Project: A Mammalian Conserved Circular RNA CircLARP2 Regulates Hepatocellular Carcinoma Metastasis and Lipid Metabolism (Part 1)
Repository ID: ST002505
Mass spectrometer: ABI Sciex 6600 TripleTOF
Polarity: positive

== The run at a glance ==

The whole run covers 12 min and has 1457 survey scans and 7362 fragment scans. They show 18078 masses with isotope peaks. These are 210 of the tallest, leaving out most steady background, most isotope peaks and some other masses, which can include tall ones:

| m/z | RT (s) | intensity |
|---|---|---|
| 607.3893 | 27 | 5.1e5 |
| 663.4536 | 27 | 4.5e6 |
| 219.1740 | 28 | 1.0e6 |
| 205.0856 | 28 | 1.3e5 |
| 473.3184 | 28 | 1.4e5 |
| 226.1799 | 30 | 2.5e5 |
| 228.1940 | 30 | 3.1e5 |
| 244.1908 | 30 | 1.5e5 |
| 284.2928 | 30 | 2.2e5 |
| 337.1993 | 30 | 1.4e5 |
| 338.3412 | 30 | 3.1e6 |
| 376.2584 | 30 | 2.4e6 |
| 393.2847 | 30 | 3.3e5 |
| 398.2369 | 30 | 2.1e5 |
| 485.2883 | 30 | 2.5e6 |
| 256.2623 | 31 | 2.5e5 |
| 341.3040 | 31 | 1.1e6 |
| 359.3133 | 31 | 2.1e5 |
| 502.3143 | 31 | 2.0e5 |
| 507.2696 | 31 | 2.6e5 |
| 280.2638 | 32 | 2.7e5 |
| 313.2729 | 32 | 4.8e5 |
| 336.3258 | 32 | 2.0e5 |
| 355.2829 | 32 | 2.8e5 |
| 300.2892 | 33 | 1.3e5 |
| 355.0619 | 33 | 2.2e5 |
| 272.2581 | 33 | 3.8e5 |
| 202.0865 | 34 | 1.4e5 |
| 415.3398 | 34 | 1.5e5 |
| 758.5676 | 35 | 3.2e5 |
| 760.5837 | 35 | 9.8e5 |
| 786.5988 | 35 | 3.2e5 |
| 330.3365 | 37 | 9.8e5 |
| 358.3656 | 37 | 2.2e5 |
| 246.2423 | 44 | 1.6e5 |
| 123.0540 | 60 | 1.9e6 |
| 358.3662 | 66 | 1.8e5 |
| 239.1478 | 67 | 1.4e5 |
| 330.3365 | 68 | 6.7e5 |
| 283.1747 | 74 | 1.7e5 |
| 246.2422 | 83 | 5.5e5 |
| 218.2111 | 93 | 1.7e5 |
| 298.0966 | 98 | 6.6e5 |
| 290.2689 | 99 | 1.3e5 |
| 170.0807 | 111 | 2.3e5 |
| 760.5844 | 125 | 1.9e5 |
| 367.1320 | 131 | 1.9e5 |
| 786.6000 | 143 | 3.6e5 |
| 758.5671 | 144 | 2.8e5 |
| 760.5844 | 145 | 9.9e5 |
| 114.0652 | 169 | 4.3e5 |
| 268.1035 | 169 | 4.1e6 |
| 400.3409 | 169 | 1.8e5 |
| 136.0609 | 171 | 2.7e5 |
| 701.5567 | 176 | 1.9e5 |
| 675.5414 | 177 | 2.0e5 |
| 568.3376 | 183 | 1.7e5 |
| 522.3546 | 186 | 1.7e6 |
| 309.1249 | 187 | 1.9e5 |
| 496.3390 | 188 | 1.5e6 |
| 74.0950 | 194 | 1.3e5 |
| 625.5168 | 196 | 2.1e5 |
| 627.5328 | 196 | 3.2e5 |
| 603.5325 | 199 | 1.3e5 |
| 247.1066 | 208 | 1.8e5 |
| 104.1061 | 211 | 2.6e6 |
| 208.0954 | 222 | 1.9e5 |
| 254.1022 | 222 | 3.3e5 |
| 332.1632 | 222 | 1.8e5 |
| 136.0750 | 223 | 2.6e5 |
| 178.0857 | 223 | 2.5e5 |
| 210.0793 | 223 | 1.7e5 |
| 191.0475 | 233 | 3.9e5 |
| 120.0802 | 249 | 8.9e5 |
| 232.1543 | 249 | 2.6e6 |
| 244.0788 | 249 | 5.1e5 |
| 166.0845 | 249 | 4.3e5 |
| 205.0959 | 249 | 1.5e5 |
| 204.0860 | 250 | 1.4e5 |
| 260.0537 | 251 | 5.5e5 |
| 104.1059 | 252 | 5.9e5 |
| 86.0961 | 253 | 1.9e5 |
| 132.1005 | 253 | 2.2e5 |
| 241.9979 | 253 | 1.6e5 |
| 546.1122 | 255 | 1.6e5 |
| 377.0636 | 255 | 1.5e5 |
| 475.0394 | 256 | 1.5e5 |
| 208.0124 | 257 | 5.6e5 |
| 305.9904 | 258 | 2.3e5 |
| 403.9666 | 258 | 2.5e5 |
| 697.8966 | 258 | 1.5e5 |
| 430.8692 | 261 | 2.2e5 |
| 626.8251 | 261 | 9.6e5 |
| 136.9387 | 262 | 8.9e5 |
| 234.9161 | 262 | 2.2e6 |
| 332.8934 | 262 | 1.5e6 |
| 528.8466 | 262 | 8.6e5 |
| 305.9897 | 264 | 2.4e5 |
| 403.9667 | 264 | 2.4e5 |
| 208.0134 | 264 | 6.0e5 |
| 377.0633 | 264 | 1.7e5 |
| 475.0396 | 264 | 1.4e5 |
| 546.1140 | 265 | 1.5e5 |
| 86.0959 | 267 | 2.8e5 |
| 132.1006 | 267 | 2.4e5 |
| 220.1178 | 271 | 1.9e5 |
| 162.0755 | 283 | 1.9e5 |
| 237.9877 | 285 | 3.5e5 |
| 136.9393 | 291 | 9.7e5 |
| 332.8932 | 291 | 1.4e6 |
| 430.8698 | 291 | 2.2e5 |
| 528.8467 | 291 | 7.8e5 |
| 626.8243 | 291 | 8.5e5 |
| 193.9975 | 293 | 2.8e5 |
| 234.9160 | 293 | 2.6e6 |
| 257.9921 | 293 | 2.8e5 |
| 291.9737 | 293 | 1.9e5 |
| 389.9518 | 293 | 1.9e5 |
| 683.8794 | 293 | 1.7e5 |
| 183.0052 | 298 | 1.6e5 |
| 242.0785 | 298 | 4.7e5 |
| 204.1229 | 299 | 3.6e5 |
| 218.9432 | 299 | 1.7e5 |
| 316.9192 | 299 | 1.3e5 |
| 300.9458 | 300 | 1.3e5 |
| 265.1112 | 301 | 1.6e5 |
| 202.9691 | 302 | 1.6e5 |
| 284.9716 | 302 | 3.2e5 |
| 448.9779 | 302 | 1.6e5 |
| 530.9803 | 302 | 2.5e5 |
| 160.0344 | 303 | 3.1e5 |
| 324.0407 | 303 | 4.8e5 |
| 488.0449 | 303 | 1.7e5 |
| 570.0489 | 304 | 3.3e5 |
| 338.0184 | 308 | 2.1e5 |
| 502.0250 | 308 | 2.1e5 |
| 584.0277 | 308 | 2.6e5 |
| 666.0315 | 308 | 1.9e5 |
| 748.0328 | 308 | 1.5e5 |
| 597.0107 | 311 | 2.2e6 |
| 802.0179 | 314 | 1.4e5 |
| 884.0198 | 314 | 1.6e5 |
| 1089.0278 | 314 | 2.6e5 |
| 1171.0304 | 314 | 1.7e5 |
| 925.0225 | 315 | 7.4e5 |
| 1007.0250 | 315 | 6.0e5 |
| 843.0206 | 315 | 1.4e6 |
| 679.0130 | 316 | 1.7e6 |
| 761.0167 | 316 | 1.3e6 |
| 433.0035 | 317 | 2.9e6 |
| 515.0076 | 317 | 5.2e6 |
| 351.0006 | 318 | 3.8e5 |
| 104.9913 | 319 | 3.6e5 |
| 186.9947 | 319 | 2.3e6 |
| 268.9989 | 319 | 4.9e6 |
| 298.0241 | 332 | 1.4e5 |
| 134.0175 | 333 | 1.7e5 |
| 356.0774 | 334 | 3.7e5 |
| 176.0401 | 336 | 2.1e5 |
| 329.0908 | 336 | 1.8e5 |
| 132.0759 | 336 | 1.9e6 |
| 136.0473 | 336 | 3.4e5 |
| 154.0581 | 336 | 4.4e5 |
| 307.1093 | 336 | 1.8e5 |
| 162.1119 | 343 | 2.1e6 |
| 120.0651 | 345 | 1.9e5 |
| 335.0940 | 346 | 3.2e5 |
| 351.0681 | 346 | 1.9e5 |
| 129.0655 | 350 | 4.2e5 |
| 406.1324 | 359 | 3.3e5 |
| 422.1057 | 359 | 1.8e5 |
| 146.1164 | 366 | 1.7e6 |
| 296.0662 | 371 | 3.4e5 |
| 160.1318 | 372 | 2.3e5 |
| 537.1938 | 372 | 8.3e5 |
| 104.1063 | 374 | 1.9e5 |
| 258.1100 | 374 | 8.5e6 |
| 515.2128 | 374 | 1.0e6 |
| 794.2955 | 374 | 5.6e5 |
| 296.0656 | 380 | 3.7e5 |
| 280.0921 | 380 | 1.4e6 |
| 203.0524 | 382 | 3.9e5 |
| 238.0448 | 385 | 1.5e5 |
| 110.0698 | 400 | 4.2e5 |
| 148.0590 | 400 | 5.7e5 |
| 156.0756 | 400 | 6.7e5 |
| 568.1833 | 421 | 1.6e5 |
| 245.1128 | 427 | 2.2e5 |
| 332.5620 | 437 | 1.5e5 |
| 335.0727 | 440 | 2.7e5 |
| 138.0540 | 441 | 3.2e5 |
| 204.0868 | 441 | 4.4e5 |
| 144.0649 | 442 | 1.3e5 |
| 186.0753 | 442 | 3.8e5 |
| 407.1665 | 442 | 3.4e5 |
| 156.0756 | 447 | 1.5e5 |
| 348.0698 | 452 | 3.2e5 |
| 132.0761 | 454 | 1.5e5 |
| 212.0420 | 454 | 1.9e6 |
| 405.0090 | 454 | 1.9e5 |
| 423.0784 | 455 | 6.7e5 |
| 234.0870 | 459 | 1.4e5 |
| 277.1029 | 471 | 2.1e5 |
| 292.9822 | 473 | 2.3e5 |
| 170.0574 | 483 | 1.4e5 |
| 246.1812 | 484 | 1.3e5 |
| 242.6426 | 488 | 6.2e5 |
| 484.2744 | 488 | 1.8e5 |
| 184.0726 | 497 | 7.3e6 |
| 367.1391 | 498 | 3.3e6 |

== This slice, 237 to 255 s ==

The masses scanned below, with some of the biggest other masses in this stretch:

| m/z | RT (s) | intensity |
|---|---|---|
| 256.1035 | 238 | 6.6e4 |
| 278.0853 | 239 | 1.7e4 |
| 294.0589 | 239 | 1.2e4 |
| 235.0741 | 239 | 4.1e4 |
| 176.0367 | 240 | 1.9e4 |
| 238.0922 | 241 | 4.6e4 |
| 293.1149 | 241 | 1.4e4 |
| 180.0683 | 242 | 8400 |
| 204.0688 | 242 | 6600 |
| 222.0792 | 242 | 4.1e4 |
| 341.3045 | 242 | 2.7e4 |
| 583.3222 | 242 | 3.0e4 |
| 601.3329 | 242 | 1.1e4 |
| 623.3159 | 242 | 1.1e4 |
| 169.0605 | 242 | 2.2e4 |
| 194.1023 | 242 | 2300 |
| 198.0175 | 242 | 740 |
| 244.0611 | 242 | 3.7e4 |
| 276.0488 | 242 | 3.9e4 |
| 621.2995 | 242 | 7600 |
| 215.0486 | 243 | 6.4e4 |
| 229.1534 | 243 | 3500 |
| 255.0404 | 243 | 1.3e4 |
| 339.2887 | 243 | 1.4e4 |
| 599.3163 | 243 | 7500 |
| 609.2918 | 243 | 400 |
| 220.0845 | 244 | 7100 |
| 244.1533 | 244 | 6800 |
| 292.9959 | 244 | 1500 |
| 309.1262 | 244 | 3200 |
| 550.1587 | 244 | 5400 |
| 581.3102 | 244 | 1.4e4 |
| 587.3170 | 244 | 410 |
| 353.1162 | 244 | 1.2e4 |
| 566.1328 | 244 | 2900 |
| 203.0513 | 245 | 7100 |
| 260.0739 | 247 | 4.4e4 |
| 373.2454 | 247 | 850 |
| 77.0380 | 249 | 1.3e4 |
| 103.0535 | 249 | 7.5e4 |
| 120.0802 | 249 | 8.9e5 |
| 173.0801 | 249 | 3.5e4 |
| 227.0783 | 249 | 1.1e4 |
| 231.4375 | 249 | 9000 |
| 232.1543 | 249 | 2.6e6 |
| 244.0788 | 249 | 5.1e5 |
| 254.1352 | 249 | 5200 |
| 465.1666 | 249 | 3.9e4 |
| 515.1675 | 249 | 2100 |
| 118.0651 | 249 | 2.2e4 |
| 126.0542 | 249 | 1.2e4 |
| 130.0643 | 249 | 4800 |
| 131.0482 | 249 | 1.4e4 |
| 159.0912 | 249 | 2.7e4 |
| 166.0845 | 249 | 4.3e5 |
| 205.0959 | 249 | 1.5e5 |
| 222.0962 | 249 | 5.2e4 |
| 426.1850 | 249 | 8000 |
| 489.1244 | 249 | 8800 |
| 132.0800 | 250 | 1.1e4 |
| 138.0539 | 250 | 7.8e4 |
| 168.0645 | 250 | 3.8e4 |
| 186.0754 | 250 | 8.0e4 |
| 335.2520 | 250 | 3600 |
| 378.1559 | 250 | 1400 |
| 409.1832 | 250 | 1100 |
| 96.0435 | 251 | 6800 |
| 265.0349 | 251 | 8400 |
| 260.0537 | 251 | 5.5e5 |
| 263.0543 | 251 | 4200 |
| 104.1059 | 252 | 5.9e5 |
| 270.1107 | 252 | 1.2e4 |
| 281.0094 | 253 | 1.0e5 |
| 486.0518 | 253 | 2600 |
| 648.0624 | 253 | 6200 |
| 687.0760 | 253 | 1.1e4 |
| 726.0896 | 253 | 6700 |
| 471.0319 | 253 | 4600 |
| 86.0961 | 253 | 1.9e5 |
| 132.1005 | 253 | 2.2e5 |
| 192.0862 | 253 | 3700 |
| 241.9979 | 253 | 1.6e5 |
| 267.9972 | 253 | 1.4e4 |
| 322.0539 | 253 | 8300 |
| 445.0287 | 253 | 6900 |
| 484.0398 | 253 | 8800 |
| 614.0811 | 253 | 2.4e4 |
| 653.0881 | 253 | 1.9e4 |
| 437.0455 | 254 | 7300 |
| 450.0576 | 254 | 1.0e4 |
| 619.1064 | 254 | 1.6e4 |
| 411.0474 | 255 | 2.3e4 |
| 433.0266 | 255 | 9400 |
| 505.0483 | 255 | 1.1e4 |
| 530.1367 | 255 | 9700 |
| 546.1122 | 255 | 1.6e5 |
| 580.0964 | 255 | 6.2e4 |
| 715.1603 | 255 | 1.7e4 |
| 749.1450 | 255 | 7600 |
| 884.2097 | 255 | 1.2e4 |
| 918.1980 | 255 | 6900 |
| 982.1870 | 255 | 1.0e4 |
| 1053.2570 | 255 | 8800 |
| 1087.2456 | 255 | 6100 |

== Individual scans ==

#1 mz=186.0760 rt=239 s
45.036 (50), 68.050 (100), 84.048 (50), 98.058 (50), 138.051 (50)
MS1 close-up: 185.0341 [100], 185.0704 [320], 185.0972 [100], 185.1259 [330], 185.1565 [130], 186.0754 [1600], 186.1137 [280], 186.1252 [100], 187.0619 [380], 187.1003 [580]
Ion formula C8H12NO4+; adduct and structure open. A better scan would help confirm this.

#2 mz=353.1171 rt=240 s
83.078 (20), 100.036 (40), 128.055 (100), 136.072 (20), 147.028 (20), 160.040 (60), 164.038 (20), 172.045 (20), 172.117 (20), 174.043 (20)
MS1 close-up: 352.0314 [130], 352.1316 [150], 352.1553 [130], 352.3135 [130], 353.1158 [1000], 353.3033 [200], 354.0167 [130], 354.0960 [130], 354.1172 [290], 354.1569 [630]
Ion formula C16H21N2O5S+; adduct and structure open. Class: Carboxylic acids and derivatives. A better scan would help confirm this.
Assigned peaks:
  164.038 C5H10NO3S+ loss of C11H11NO2
  160.040 C9H6NO2+ loss of C7H15NO3S

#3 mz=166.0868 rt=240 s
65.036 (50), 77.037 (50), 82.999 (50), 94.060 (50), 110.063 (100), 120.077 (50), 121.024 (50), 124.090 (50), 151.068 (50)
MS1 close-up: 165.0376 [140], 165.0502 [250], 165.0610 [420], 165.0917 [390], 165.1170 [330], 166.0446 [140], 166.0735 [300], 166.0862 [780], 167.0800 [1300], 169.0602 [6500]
Best ion formula, uncertain: C9H12NO2+. Much of the strong signal is not assigned to this ion.

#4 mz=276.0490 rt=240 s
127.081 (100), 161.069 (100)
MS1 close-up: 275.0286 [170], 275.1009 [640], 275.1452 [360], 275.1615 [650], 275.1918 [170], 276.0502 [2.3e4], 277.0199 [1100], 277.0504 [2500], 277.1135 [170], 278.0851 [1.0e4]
Best ion formula, uncertain: C9H11KN5O3+. This ion alone may not settle the call.

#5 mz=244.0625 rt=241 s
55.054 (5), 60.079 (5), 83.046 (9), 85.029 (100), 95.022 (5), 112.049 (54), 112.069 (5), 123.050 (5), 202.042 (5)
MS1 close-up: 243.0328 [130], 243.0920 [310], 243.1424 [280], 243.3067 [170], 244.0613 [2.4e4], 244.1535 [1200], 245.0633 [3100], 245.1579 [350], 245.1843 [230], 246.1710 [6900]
[M+Na]+ of C8H15NO4S; best candidate, uncertain: N-Acetyl-S- (3-hydroxypropyl)-cysteine, CC(=O)NC(CSCCCO)C(=O)O. Class: Carboxylic acids and derivatives. This ion alone may not settle the call.
Assigned peaks:
  85.029 C4H5O2+ loss of C4H10NNaO2S
  83.046 C3H8NaO+ loss of C5H7NO3S
  55.054 C4H7+ loss of C4H8NNaO4S

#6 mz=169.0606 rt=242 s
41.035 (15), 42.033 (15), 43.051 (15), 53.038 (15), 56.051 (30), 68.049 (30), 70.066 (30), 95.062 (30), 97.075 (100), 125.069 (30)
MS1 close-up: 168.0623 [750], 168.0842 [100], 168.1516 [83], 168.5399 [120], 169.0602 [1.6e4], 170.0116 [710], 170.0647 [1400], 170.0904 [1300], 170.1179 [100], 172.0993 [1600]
Best ion formula, uncertain: C7H9N2O3+.
Assigned peaks:
  125.069 C6H9N2O+ loss of CO2
  97.075 C5H9N2+ loss of C2O3
  95.062 C5H7N2+ loss of C2H2O3
  70.066 C4H8N+ loss of C3HNO3
  68.049 C4H6N+ loss of C3H3NO3
  56.051 C3H6N+ loss of C4H3NO3
  53.038 C4H5+ loss of C3H4N2O3
  42.033 C2H4N+ loss of C5H5NO3

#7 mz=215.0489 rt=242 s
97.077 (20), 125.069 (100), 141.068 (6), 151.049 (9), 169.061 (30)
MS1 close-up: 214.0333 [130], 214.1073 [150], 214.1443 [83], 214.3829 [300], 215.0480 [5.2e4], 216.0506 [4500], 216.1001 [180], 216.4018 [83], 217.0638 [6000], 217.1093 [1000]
Best ion formula, uncertain: C8H11N2O3S+.
Assigned peaks:
  169.061 C7H9N2O3+ loss of CH2S
  151.049 C7H7N2O2+ loss of CH4OS
  125.069 C6H9N2O+ loss of C2H2O2S
  97.077 C5H9N2+ loss of C3H2O3S

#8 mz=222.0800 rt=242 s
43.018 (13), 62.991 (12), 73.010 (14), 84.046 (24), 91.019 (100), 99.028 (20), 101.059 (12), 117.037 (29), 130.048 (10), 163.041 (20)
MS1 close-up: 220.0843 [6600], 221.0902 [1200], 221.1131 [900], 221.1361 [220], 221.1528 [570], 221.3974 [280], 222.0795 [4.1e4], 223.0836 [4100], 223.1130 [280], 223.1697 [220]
Elutes with scan 5, and together they fit one molecule, C8H15NO4S, as [M+Na]+ there and [M+H]+ here. [M+H]+ of C8H15NO4S, probably N-Acetyl-S- (3-hydroxypropyl)-cysteine, CC(=O)NC(CSCCCO)C(=O)O. Class: Carboxylic acids and derivatives.
Assigned peaks:
  163.041 C6H11O3S+ (piece *C(CSCCCO)C(=O)O)
  117.037 C5H9OS+ loss of C3H7NO3
  101.059 C5H9O2+ loss of C3H7NO2S
  99.028 C5H7S+ loss of C3H9NO4
  84.046 C4H6NO+ loss of C4H10O3S
  73.010 C3H5S+ loss of C5H11NO4
  62.991 CH3OS+ loss of C7H13NO3
  43.018 C2H3O+ loss of C6H13NO3S
Structure candidates for C8H15NO4S [M+H]+, most likely first:
  N-Acetyl-S- (3-hydroxypropyl)-cysteine, CC(=O)NC(CSCCCO)C(=O)O (73%)
  N-Acetyl-S-(2-hydroxypropyl)-cysteine, CC(=O)NC(CSCC(C)O)C(=O)O (4%)
  none of these (23%)

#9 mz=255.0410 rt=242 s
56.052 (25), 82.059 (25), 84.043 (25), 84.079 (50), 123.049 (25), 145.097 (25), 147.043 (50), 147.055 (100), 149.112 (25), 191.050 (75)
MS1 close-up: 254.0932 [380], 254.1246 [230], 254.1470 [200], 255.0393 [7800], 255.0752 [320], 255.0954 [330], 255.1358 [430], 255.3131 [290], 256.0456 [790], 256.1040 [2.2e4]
Best ion formula, uncertain: C8H12N2NaO4S+. This ion alone may not settle the call.
Assigned peaks:
  147.055 C8H7N2O+
  147.043 C7H8NaO2+ loss of CH4N2O2S
  123.049 C4H11O2S+ loss of C4HN2NaO2
  84.079 C5H10N+ loss of C3H2NNaO4S

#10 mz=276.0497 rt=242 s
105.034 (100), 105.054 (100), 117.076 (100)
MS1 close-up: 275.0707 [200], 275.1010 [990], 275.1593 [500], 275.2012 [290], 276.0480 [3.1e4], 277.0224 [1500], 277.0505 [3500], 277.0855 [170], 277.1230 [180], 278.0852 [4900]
Likely formula C9H11N5O3 ([M+K]+, ion C9H11KN5O3+). This ion alone may not settle the call.
Assigned peaks:
  105.054 C4H9O3+ loss of C5H2KN5

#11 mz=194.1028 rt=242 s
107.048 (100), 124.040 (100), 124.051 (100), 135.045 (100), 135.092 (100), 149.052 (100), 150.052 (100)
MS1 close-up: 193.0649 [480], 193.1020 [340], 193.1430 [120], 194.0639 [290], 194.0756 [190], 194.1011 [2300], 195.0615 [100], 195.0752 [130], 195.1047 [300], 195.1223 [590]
Best ion formula, uncertain: C8H12N5O+. The call may need more than this one scan.

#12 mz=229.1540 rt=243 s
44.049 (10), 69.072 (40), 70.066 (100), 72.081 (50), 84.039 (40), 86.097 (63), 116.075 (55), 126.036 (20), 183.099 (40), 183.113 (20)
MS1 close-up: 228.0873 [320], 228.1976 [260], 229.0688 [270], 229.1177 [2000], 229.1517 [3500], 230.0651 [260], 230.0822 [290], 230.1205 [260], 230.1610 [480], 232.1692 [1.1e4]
Likely formula C11H20N2O3 ([M+H]+, ion C11H21N2O3+). Class: Carboxylic acids and derivatives.
Assigned peaks:
  183.113 C9H15N2O2+ loss of C2H6O
  86.097 C5H12N+ loss of C6H9NO3
  72.081 C4H10N+ loss of C7H11NO3
  70.066 C4H8N+ loss of C7H13NO3
  44.049 C2H6N+ loss of C9H15NO3
Structure candidates for C11H20N2O3 [M+H]+, most likely first:
  Leucylproline, CC(C)CC(N)C(=O)N1CCCC1C(=O)O (10%)
  H-Ile-Pro-OH, CCC(C)C(N)C(=O)N1CCCC1C(=O)O (9%)
  Pro-ile, CCC(C)C(NC(=O)C1CCCN1)C(=O)O (5%)
  none of these (76%)

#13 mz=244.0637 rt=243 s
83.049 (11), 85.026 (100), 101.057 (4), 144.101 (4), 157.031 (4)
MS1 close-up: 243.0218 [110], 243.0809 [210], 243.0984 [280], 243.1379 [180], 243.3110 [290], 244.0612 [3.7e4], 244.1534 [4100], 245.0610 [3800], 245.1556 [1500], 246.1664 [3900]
Elutes with scan 8, and together they fit one molecule, C8H15NO4S, as [M+H]+ there and [M+Na]+ here. [M+Na]+ of C8H15NO4S; best candidate, uncertain: N-Acetyl-S- (3-hydroxypropyl)-cysteine, CC(=O)NC(CSCCCO)C(=O)O. Class: Carboxylic acids and derivatives. This ion alone may not settle the call.
Assigned peaks:
  144.101 C7H14NO2+ loss of CHNaO2S
  85.026 C2H6NaO2+ loss of C6H9NO2S
  83.049 C5H7O+ loss of C3H8NNaO3S

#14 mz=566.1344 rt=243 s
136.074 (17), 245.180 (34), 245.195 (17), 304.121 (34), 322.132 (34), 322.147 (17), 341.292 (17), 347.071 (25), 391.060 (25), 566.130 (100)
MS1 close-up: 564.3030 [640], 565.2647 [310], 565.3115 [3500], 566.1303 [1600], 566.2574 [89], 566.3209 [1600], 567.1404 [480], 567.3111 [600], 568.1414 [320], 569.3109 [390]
Best ion formula, uncertain: C26H29KN3O7S+. This ion alone may not settle the call. The spectrum may be mixed.
Assigned peaks:
  566.130 C26H29KN3O7S+ (precursor)
  322.147 C17H24NO3S+

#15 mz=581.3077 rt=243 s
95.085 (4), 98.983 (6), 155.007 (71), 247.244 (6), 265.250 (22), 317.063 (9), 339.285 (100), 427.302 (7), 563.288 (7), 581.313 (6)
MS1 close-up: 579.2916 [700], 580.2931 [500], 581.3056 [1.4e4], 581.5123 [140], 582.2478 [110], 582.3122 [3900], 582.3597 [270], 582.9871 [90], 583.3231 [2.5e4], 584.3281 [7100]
Ion formula C27H50O11P+; adduct and structure open.

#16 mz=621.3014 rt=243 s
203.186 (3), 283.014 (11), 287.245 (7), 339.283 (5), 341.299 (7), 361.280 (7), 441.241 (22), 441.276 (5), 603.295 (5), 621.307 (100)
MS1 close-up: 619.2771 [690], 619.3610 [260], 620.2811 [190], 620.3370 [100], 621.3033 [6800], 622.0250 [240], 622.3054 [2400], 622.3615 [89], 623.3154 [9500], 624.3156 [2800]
Tentatively the lipid LPI 18:1 (C27H51O12P, [M+Na]+). This ion alone may not settle the call.
Assigned peaks:
  621.307 C27H51NaO12P+ (precursor)
  603.295 C27H49NaO11P+ loss of H2O
  441.241 C21H39NaO6P+ loss of C6H12O6

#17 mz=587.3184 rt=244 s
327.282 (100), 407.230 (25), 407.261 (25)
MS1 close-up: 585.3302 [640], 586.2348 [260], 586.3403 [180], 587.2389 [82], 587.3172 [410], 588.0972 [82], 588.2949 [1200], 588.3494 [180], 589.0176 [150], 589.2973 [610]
Likely the lipid LPI 17:0 (C26H51O12P, [M+H]+). The spectrum may be mixed.
Assigned peaks:
  407.261 C20H39O8+ loss of C6H13O4P

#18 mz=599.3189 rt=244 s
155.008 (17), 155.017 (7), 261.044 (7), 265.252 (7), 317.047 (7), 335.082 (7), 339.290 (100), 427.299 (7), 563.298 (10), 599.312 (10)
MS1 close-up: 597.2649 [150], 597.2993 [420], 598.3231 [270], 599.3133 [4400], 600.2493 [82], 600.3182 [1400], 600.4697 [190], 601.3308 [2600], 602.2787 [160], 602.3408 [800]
Appears at about the same time as scan 16, and the two masses fit one molecule, C27H51O12P, as [M+Na]+ there and [M+H]+ here. Likely the lipid LPI 18:1 (C27H51O12P, [M+H]+).
Assigned peaks:
  599.312 C27H52O12P+ (precursor)
  563.298 C27H48O10P+ loss of 2 H2O
  427.299 C24H44O4P+ loss of C3H8O8
  339.290 C21H39O3+
  265.252 C18H33O+

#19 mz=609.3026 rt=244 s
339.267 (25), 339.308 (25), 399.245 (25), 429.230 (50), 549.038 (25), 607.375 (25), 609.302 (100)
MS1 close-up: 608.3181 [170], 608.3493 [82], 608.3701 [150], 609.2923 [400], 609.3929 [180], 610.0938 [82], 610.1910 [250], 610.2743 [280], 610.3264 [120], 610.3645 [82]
Best ion formula, uncertain: C26H51NaO12P+. This ion alone may not settle the call.

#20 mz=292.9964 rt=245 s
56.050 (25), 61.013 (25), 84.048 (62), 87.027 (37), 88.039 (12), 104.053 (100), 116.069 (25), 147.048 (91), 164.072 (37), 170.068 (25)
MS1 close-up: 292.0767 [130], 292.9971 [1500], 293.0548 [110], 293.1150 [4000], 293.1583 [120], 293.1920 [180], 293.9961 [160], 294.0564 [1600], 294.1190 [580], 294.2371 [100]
By mass alone: 88.039 C3H6NO2+, 56.050 C3H6N+. The spectrum may be mixed.

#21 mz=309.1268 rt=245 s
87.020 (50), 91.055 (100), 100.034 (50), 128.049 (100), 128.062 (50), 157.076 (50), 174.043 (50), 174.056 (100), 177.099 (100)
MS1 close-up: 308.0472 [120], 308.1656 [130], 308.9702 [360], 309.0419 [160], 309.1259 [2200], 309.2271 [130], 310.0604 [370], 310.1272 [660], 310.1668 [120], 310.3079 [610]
[M+H]+ of C15H20N2O3S; best candidate, uncertain: benzylpenilloic acid, CC1(C)SC(CNC(=O)Cc2ccccc2)NC1C(=O)O.
Assigned peaks:
  174.056 C10H8NO2+ loss of C5H13NOS
  157.076 C10H9N2+ loss of C5H12O3S
  128.049 C9H6N+ loss of C6H15NO3S
  91.055 C7H7+
  87.020 C2H3N2O2+
Structure candidates for C15H20N2O3S [M+H]+, most likely first:
  benzylpenilloic acid, CC1(C)SC(CNC(=O)Cc2ccccc2)NC1C(=O)O (65%)
  none of these (35%)

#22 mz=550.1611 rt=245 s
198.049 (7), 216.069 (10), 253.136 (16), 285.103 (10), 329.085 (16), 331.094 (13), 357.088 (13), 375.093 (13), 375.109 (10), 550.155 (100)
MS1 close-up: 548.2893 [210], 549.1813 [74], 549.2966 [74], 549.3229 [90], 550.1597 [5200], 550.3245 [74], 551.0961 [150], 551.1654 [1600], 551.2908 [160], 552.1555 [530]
Unassigned.

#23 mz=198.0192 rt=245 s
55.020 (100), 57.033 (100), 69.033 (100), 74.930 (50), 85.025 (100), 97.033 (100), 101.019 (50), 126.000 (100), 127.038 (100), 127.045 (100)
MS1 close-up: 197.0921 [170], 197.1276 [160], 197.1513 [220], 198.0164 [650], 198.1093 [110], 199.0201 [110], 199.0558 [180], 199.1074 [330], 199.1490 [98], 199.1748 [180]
Best ion formula, uncertain: C6H9NNaO3S+. This ion alone may not settle the call.
Assigned peaks:
  127.038 C6H7O3+ loss of H2NNaS
  85.025 C2H6NaO2+ loss of C4H3NOS
  69.033 C4H5O+ loss of C2H4NNaO2S
  57.033 C3H5O+ loss of C3H4NNaO2S

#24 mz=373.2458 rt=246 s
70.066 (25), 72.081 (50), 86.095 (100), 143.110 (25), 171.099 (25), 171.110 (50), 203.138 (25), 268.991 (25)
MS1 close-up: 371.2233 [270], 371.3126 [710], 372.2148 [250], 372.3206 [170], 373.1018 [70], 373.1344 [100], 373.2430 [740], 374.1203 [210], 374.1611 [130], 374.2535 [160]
Likely formula C17H32N4O5 ([M+H]+, ion C17H33N4O5+). Class: Polypeptides.
Assigned peaks:
  203.138 C9H19N2O3+ loss of C8H14N2O2
  86.095 C5H12N+
  72.081 C4H10N+
  70.066 C4H8N+
Structure candidates for C17H32N4O5 [M+H]+, most likely first:
  CCC(C)C(NC(=O)C(C)NC(=O)C(N)C(C)C)C(=O)NC(C)C(=O)O (9%)
  CCC(C)C(NC(=O)C(NC(=O)C(C)N)C(C)C)C(=O)NC(C)C(=O)O (6%)
  CCC(C)C(NC(=O)CN)C(=O)NC(CC(C)C)C(=O)NC(C)C(=O)O (5%)
  none of these (80%)

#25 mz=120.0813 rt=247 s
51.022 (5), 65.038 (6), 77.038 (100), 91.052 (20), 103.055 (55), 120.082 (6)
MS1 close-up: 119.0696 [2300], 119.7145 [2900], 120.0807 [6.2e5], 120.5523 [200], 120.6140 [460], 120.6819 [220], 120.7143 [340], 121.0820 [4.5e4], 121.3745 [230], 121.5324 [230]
Ion formula C8H10N+; adduct and structure open.
Assigned peaks:
  120.082 C8H10N+ (precursor)
  103.055 C8H7+ loss of NH3
  77.038 C6H5+ loss of C2H5N
  65.038 C5H5+ loss of C3H5N
  51.022 C4H3+ loss of C4H7N

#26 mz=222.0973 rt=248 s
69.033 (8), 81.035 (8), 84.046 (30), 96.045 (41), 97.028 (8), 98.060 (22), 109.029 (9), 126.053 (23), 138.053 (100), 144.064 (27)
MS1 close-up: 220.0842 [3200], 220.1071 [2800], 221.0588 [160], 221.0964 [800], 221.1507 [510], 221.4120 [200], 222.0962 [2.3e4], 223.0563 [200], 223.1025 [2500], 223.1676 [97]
Ion formula C8H16NO6+; adduct and structure open. Class: Organooxygen compounds.
Assigned peaks:
  144.064 C6H10NO3+ loss of C2H6O3
  126.053 C6H8NO2+
  109.029 C6H5O2+
  98.060 C5H8NO+ loss of C3H8O5
  97.028 C5H5O2+
  96.045 C5H6NO+
  84.046 C4H6NO+ loss of C4H10O5
  69.033 C4H5O+ loss of C4H11NO5

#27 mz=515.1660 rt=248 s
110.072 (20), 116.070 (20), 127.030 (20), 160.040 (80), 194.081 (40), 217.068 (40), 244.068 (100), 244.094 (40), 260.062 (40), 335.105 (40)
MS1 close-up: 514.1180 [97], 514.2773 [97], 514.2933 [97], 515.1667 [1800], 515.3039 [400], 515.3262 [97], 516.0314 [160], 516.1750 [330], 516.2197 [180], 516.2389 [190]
Losses from the precursor: C6H12O6 to 335.105. By mass alone: 116.070 C5H10NO2+.

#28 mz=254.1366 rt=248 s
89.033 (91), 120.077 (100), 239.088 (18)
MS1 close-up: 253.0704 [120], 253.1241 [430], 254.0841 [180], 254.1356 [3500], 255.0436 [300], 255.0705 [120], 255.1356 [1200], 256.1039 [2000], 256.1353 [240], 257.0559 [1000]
Ion formula C11H21NNaO4+; adduct and structure open. This ion alone may not settle the call. Much of the strong signal is not assigned to this ion.

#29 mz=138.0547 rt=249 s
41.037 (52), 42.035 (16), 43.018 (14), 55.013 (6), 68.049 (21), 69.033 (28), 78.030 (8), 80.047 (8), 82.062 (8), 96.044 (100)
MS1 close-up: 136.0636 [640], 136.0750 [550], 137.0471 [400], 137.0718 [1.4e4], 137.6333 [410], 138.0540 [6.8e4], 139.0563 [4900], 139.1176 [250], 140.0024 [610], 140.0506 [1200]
Elutes with scan 26, whose fragments include this mass, so it may be a piece formed before the scan. From this scan alone: Ion formula C7H8NO2+; adduct and structure open.
Assigned peaks:
  96.044 C5H6NO+ loss of C2H2O
  69.033 C4H5O+ loss of C3H3NO
  68.049 C4H6N+ loss of C3H2O2
  43.018 C2H3O+ loss of C5H5NO
  42.035 C2H4N+ loss of C5H4O2
  41.037 C3H5+ loss of C4H3NO2

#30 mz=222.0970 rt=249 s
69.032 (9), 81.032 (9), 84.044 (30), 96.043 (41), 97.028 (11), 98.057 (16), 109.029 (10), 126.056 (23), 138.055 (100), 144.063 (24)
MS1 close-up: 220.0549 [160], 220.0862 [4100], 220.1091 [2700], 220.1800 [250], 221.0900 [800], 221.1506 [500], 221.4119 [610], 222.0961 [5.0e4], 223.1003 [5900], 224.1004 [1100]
Ion formula C8H16NO6+; adduct and structure open. Class: Organooxygen compounds.
Assigned peaks:
  138.055 C7H8NO2+
  126.056 C6H8NO2+
  109.029 C6H5O2+
  97.028 C5H5O2+
  84.044 C4H6NO+ loss of C4H10O5
  69.032 C4H5O+ loss of C4H11NO5

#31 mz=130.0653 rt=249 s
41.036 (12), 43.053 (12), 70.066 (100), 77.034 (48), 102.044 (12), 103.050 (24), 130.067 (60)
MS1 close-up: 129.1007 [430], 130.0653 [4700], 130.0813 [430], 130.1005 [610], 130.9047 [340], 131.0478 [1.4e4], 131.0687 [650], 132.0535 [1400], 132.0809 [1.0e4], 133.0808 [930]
By mass alone: 43.053 C3H7+.

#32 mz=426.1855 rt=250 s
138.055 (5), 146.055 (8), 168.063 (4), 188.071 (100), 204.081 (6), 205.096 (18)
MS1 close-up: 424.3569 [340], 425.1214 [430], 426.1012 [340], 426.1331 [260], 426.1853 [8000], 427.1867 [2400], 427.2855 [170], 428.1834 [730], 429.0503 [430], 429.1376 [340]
Formula candidates: C19H28N3O8+ 0.18.

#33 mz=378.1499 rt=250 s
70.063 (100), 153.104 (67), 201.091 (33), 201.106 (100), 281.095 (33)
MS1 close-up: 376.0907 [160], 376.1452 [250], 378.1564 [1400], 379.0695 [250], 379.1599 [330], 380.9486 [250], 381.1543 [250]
Tentatively Pro-Met-Met, CSCCC(NC(=O)C(CCSC)NC(=O)C1CCCN1)C(=O)O or a related isomer (C15H27N3O4S2, [M+H]+).
Assigned peaks:
  281.095 C13H17N2O3S+
  201.106 C9H17N2OS+ loss of C6H11NO3S
  201.091 C13H13O2+
  70.063 C4H8N+

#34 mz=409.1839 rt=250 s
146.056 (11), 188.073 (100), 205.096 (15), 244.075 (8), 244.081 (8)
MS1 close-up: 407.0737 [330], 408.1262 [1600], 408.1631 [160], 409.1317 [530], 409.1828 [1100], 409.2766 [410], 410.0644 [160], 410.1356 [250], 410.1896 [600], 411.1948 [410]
Ion formula C22H25N4O4+; adduct and structure open. Much of the strong signal is not assigned to this ion.

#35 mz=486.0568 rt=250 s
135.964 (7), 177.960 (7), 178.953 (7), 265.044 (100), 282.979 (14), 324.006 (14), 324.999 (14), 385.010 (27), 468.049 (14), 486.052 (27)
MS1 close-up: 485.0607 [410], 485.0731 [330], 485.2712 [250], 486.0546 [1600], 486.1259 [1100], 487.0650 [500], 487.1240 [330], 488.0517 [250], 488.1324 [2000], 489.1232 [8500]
Losses from the precursor: H2O to 468.049, C6H10O5 to 324.006, C8H13NO5 to 282.979. Formula candidates: C14H21N3O12PS+ 0.43.

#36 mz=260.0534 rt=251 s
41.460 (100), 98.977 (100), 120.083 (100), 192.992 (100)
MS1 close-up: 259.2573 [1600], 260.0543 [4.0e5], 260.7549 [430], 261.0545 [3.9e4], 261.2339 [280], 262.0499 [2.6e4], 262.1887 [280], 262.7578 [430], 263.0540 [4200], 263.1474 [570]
Ion formula C8H15KNO6+; adduct and structure open. This ion alone may not settle the call. Much of the strong signal is not assigned to this ion.

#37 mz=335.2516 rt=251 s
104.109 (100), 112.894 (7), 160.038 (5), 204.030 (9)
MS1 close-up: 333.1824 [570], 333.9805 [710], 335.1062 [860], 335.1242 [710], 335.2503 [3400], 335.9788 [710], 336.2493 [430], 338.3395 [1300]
Best ion formula, uncertain: C19H36NaO3+. This ion alone may not settle the call. Much of the strong signal is not assigned to this ion.

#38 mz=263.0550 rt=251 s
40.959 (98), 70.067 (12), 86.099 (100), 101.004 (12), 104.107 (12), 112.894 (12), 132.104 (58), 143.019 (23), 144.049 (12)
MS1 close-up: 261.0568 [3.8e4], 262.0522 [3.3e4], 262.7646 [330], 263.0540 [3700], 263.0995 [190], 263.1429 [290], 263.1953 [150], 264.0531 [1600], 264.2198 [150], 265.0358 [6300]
Losses from the precursor: C6H10O5 to 101.004.

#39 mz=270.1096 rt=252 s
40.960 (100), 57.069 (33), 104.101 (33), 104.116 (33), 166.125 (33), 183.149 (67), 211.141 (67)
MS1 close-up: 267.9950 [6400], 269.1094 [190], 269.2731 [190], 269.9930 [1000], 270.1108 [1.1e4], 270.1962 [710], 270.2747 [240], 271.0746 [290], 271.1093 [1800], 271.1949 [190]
Ion formula C11H21KNO4+; adduct and structure open. This ion alone may not settle the call. Much of the strong signal is not assigned to this ion.

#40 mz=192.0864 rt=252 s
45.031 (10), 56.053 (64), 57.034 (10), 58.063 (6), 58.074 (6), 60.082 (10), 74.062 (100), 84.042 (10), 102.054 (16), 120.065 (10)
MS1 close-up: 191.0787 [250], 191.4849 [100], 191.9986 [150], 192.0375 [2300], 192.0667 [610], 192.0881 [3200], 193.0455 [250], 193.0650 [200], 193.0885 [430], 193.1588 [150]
Best ion formula, uncertain: C7H14NO5+. The call may need more than this one scan.
Assigned peaks:
  120.065 C4H10NO3+ loss of C3H4O2
  102.054 C4H8NO2+ loss of C3H6O3
  74.062 C3H8NO+ loss of C4H6O4
  60.082 C3H10N+ loss of C4H4O5
  57.034 C3H5O+ loss of C4H9NO4
Structure candidates for C7H13NO5 [M+H]+, most likely first:
  N-lactoylthreonine, CC(O)C(=O)NC(C(=O)O)C(C)O (11%)
  none of these (89%)

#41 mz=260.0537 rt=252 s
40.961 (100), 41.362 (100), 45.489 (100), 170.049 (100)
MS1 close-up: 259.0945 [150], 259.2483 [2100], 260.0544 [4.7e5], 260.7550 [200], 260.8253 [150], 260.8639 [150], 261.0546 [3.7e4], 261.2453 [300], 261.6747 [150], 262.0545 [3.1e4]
Ion formula C8H15KNO6+; adduct and structure open. This ion alone may not settle the call. Much of the strong signal is not assigned to this ion.

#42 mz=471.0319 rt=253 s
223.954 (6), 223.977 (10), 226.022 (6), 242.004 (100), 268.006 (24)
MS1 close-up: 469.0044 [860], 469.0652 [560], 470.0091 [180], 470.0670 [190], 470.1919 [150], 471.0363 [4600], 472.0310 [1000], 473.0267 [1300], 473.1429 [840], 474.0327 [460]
Formula candidates: C12H17N4O12P2+ 0.24.

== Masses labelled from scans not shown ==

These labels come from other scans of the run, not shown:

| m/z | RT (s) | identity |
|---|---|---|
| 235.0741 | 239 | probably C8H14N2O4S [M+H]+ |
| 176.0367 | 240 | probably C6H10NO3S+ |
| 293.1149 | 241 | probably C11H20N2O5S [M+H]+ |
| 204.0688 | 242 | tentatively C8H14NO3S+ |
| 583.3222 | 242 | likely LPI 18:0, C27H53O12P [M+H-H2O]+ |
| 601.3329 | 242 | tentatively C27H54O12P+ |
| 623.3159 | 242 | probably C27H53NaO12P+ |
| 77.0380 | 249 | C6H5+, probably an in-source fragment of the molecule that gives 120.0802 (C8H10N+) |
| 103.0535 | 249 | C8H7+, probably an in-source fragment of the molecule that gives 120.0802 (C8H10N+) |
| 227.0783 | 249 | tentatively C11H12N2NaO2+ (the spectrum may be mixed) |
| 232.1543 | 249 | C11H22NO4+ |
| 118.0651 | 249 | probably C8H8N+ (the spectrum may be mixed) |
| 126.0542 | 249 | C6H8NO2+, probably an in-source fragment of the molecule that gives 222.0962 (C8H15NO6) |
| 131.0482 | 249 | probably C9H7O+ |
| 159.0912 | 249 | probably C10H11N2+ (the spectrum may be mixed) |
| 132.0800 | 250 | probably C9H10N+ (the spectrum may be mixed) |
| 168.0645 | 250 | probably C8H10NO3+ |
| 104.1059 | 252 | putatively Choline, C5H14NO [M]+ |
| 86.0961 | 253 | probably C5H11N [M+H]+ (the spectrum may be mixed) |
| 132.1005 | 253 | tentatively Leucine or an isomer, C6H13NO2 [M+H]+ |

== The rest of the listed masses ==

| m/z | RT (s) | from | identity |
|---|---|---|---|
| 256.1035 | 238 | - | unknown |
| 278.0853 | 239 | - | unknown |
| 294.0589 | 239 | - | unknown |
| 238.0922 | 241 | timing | probably [M+H]+ of the molecule that gives 276.0488 (C9H11N5O3) |
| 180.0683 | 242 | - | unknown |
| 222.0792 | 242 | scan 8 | likely N-Acetyl-S- (3-hydroxypropyl)-cysteine, C8H15NO4S [M+H]+ |
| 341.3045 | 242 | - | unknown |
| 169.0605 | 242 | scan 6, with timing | C7H9N2O3+, probably an in-source fragment of the molecule that gives 215.0486 (tentatively C8H11N2O3S+) |
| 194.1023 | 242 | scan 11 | tentatively C8H12N5O+ |
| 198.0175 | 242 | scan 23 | tentatively C6H9NNaO3S+ |
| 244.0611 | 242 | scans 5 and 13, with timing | probably [M+Na]+ of the molecule that gives 222.0792 (likely N-Acetyl-S- (3-hydroxypropyl)-cysteine) |
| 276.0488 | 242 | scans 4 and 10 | probably C9H11N5O3 [M+K]+ |
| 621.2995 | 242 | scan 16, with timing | probably [M+Na]+ of the molecule that gives 599.3163 (likely LPI 18:1) |
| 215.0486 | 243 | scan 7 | tentatively C8H11N2O3S+ |
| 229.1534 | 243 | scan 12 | probably C11H20N2O3 [M+H]+ |
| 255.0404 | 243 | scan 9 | tentatively C8H12N2NaO4S+ |
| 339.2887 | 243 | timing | probably an in-source fragment of the molecule that gives 599.3163 (likely LPI 18:1) |
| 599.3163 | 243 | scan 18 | likely LPI 18:1, C27H51O12P [M+H]+ |
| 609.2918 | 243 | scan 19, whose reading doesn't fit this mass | unknown |
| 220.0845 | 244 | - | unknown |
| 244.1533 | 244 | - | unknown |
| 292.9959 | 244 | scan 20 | unknown |
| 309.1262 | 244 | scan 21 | tentatively benzylpenilloic acid, C15H20N2O3S [M+H]+ |
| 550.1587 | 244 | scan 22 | unknown |
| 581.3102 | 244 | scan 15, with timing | probably [M+H-H2O]+ of the molecule that gives 599.3163 (likely LPI 18:1) |
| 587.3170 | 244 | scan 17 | likely LPI 17:0, C26H51O12P [M+H]+ (the spectrum may be mixed) |
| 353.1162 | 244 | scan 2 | probably C16H21N2O5S+ |
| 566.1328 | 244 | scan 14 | tentatively C26H29KN3O7S+ (the spectrum may be mixed) |
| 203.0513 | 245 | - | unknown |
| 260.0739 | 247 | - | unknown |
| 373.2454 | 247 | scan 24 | probably C17H32N4O5 [M+H]+ |
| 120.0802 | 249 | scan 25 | C8H10N+ |
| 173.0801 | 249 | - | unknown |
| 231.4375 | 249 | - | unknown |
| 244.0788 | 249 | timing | probably [M+Na]+ of the molecule that gives 222.0962 (C8H15NO6) |
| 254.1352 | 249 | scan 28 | probably C11H21NNaO4+ (the spectrum may be mixed) |
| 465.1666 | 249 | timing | probably [2M+Na]+ of the molecule that gives 222.0962 (C8H15NO6) |
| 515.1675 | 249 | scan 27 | unknown |
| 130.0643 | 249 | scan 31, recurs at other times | unknown (perhaps background, or a peak's tail) |
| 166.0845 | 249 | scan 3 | tentatively C9H12NO2+ (the spectrum may be mixed) |
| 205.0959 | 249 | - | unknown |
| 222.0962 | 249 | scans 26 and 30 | C8H16NO6+, which with 244.0788, 465.1666, 126.0542 and 138.0539 fits [M+H]+ of C8H15NO6 |
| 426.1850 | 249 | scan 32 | unknown |
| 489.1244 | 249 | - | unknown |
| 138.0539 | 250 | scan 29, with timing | C7H8NO2+, probably an in-source fragment of the molecule that gives 222.0962 (C8H15NO6) |
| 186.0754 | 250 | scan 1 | probably C8H12NO4+ |
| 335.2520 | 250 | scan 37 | tentatively C19H36NaO3+ (the spectrum may be mixed) |
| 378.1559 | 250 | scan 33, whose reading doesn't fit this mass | unknown |
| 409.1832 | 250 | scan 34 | probably C22H25N4O4+ (the spectrum may be mixed) |
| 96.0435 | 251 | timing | probably an in-source fragment of the molecule that gives 138.0539 (C7H8NO2+) |
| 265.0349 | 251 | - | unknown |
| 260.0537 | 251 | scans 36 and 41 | probably C8H15KNO6+ (the spectrum may be mixed) |
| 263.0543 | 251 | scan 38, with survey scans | probably an isotope peak of 260.0537 |
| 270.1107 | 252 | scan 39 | probably C11H21KNO4+ (the spectrum may be mixed) |
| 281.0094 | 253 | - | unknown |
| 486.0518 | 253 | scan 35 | unknown |
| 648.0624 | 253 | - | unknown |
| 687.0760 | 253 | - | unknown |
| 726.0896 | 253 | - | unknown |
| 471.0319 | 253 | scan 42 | unknown |
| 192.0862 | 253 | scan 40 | tentatively C7H14NO5+ |
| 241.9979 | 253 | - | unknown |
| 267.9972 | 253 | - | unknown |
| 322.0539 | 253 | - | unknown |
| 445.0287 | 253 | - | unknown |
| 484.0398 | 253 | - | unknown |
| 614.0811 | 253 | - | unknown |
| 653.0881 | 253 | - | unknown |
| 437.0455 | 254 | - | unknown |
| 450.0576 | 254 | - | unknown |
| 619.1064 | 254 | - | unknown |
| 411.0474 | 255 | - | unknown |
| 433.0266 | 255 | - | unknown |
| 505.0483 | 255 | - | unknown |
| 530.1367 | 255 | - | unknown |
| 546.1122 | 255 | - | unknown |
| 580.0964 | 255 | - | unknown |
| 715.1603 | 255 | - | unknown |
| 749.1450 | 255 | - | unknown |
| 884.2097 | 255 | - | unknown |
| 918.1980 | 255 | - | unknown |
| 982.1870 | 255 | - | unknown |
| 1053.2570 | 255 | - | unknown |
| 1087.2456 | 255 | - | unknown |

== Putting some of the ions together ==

- At 242 s, 2 masses probably come from one molecule, likely N-Acetyl-S- (3-hydroxypropyl)-cysteine (C8H15NO4S): 222.0792 [M+H]+ and 244.0611 [M+Na]+.
- At 242 s, 2 masses probably come from one molecule, C9H11N5O3: 276.0488 [M+K]+ and 238.0922 [M+H]+.
- At 243 s, 4 masses probably come from one molecule, likely LPI 18:1 (C27H51O12P): 599.3163 [M+H]+, 621.2995 [M+Na]+, 581.3102 [M+H-H2O]+ and 339.2887 fragment.
- At 249 s, 5 masses probably come from one molecule, C8H15NO6: 222.0962 [M+H]+, 244.0788 [M+Na]+, 465.1666 [2M+Na]+, 126.0542 fragment and 138.0539 fragment.